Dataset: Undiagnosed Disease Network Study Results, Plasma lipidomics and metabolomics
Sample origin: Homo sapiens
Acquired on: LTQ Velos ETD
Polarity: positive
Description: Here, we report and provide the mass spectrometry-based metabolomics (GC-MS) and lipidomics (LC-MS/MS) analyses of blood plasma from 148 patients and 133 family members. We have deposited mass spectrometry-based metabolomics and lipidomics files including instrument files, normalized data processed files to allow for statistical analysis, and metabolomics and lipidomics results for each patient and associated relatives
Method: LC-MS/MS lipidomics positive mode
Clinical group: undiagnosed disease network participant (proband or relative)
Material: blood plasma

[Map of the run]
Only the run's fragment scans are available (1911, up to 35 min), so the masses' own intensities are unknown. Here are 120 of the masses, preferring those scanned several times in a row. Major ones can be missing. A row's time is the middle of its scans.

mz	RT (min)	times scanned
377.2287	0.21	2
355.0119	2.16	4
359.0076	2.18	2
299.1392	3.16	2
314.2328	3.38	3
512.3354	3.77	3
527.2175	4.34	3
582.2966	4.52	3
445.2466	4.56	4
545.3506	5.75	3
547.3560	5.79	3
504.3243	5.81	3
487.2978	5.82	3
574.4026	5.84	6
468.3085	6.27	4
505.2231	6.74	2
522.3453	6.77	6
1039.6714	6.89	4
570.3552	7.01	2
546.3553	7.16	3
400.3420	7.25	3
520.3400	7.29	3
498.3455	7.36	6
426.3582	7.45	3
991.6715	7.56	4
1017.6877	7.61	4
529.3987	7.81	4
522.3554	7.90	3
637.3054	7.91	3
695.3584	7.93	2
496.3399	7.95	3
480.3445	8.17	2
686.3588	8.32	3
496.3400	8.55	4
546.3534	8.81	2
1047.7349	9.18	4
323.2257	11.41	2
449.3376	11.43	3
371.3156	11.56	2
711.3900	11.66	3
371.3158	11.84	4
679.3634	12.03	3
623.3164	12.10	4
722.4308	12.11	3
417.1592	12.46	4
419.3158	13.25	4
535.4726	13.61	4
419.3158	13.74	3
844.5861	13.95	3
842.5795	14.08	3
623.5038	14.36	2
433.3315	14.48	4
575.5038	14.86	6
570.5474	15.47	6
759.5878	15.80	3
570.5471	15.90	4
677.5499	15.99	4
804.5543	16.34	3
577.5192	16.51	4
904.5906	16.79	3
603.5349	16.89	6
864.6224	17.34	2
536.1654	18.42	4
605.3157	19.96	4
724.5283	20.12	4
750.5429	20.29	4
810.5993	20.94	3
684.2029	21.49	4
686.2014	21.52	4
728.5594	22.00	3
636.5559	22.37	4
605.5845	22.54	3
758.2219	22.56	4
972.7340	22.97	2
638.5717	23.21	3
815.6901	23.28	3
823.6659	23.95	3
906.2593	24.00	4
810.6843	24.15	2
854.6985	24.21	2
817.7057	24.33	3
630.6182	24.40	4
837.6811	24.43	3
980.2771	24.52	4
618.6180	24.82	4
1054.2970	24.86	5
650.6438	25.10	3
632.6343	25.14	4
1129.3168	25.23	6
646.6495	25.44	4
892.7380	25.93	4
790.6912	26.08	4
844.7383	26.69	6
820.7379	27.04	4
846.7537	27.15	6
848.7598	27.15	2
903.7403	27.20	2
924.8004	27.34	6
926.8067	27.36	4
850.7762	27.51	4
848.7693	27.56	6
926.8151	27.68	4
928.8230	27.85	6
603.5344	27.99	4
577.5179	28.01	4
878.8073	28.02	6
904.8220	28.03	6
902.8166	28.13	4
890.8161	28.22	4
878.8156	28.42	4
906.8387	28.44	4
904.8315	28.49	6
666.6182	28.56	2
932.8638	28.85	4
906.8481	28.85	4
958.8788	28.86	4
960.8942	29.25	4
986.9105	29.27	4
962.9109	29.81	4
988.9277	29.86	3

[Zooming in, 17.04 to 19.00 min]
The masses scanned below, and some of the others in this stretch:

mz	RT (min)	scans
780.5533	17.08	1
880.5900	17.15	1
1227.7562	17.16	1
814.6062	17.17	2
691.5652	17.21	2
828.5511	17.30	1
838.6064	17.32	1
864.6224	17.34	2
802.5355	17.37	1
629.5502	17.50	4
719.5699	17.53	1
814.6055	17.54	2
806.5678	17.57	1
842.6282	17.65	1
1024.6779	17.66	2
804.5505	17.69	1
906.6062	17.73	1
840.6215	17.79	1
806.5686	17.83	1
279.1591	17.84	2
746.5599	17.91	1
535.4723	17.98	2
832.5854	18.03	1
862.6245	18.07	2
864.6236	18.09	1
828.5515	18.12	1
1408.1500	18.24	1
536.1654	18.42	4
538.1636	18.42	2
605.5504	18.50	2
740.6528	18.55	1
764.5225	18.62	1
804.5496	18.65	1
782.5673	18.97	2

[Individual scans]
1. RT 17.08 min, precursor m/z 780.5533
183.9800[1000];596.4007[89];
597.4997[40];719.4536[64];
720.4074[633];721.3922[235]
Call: A weak lead: PC 36:5, C44H78NO8P, [M+H]+.

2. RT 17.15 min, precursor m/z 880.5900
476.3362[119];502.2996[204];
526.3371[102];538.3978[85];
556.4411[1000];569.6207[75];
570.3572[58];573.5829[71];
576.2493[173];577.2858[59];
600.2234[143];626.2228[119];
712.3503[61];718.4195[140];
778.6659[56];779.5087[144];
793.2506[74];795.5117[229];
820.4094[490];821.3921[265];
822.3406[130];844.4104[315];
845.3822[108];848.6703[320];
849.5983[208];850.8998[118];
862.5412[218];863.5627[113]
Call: Mass differences fit NH3 to 863.5627. Tentative composition C45H87NO13P+. A better scan would help confirm this. Some main peaks are unassigned, so the spectrum may be mixed.

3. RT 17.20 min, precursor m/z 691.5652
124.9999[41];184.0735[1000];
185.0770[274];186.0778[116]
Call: Likely inorganic or metal-containing ion. A better scan would help confirm this.

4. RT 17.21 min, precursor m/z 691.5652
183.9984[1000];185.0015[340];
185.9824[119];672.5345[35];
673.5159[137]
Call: Likely inorganic or metal-containing ion. A better scan would help confirm this.

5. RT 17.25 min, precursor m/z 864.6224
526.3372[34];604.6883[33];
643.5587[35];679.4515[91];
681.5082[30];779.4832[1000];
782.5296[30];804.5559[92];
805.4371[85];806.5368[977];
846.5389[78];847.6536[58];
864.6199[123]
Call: Tentative composition C46H90NO11S+. A better scan would help confirm this.

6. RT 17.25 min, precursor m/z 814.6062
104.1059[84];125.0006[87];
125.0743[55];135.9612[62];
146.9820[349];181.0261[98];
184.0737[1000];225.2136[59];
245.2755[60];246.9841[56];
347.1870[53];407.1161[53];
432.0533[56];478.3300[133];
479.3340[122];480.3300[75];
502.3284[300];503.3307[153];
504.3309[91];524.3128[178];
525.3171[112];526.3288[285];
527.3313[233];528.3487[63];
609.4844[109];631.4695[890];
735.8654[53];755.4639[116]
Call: Assigned product ions: 631.4695 C35H68O7P+, 502.3284 C26H49NO6P+, 184.0737 C5H15NO4P+. A weak lead: SM 39:5;O4, C44H81N2O8P, [M+NH4]+.

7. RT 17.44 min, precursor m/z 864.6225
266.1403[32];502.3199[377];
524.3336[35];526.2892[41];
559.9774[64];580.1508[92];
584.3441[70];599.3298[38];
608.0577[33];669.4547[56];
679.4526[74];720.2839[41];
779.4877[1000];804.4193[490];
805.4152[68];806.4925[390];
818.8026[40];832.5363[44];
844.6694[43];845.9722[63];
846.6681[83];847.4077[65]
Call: Tentative composition C46H90NO11S+. A better scan would help confirm this. Some main peaks are unassigned, so the spectrum may be mixed.

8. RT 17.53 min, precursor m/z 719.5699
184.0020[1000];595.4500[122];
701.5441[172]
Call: Tentative composition C39H80N2O7P+. A better scan would help confirm this.

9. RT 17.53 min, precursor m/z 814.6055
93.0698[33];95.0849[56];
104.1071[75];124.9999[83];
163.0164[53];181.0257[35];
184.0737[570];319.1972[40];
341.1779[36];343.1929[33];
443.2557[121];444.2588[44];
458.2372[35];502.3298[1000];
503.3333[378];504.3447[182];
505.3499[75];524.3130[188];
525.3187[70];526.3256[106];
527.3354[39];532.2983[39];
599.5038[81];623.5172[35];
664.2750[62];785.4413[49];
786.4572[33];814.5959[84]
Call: Small ions: 104.1071 C5H14NO+, 95.0849 C7H11+. No confident formula. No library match.

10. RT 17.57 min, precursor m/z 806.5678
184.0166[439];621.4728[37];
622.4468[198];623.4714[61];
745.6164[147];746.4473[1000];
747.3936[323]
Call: The ion is C46H81NO8P+. A better scan would help confirm this. Some main peaks are unassigned, so the spectrum may be mixed.

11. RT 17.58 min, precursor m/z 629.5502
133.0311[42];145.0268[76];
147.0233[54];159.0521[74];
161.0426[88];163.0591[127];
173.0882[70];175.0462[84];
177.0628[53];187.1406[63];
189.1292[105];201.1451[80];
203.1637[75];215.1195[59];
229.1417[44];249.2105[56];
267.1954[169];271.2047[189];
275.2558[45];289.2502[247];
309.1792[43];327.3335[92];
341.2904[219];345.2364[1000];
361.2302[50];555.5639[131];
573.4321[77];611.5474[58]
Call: Peaks explained: 271.2047 C19H27O+, 267.1954 C16H27O3+, 203.1637 C11H23O3+. Tentative composition C41H73O4+. Some main peaks are unassigned, so the spectrum may be mixed.

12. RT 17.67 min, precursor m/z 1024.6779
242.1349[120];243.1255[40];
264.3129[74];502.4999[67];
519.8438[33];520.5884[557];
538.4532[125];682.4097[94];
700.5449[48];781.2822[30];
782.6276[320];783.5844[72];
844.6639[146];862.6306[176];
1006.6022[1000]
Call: Tentative composition C52H98NO18+. A better scan would help confirm this. Some main peaks are unassigned, so the spectrum may be mixed.

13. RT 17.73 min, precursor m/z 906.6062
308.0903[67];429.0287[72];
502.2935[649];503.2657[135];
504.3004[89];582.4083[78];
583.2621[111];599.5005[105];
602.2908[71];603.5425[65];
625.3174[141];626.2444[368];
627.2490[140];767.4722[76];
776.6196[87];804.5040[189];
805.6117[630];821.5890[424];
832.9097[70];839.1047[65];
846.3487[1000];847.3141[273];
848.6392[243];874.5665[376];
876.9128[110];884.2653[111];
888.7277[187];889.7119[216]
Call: Assigned ions: 821.5890 C44H86O11P+, 804.5040 C41H75NO12P+, 776.6196 C43H87NO8P+, 502.2935 C25H45NO7P+. Tentative composition C47H89NO13P+. Some main peaks are unassigned, so the spectrum may be mixed.

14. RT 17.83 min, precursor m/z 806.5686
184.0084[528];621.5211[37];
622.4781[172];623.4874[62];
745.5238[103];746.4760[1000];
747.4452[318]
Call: Tentative composition C46H81NO8P+. A better scan would help confirm this. Some main peaks are unassigned, so the spectrum may be mixed.

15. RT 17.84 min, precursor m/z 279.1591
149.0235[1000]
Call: Ion C16H23O4+, likely [M+H]+ of C16H22O4; structure open. Class: Benzene and substituted derivatives.
Possible structures for C16H22O4 [M+H]+ (probability): Dibutyl phthalate, CCCCOC(=O)c1ccccc1C(=O)OCCCC: 0.32; Octyl hydrogen phthalate, CCCCCCCCOC(=O)c1ccccc1C(=O)O: 0.06; Diisobutyl phthalate, CC(C)COC(=O)c1ccccc1C(=O)OCC(C)C: 0.06; none of these: 0.56

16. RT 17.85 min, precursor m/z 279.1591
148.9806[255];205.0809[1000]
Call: The ion is C16H23O4+. A better scan would help confirm this. Some main peaks are unassigned, so the spectrum may be mixed.

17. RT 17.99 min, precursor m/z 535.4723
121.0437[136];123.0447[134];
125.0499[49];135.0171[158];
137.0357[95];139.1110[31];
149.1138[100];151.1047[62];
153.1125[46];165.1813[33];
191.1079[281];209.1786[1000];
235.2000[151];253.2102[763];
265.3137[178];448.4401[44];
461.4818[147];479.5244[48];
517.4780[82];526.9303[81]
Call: The ion is C34H63O4+. A better scan would help confirm this. Some main peaks are unassigned, so the spectrum may be mixed.

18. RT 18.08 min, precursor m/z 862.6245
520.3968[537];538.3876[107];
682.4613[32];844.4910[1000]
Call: The ion is C46H88NO13+. A better scan would help confirm this. Some main peaks are unassigned, so the spectrum may be mixed.

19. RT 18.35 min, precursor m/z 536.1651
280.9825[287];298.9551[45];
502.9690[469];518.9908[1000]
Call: Likely siloxane background ion. A better scan would help confirm this.

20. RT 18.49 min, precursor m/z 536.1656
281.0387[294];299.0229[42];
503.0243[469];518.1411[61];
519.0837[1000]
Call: Likely siloxane background ion. A better scan would help confirm this.

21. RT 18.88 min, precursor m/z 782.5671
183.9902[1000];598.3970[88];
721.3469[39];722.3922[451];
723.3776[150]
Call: Tentative composition C44H81NO8P+. A better scan would help confirm this.

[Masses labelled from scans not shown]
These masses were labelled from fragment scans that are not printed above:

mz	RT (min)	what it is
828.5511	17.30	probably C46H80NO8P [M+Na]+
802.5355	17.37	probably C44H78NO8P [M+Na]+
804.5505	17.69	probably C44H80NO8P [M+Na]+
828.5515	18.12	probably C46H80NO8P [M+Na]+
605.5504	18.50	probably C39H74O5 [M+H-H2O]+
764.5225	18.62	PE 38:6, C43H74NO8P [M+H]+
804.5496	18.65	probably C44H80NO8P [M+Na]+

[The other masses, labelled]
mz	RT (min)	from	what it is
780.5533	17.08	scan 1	tentatively PC 36:5, C44H78NO8P [M+H]+
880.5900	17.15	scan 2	tentatively C45H87NO13P+ (the spectrum may be mixed)
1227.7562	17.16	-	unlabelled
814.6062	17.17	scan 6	tentatively SM 39:5;O4, C44H81N2O8P [M+NH4]+
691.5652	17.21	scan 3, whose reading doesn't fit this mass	unlabelled
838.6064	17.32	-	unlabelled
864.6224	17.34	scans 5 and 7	tentatively C46H90NO11S+
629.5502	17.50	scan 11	tentatively C41H73O4+ (the spectrum may be mixed)
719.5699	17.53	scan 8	tentatively C39H80N2O7P+
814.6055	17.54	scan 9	unlabelled
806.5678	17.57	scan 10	probably C46H81NO8P+ (the spectrum may be mixed)
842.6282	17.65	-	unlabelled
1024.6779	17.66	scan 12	tentatively C52H98NO18+ (the spectrum may be mixed)
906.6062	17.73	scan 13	tentatively C47H89NO13P+ (the spectrum may be mixed)
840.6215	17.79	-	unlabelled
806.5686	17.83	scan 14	tentatively C46H81NO8P+ (the spectrum may be mixed)
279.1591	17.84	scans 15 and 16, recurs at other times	probably C16H22O4 [M+H]+ (perhaps background, or a peak's tail)
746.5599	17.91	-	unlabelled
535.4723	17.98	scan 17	probably C34H63O4+ (the spectrum may be mixed)
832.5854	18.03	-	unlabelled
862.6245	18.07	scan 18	probably C46H88NO13+ (the spectrum may be mixed)
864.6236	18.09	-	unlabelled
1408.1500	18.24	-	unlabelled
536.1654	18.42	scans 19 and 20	probably a siloxane background ion
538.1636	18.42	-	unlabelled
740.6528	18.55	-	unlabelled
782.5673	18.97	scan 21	tentatively C44H81NO8P+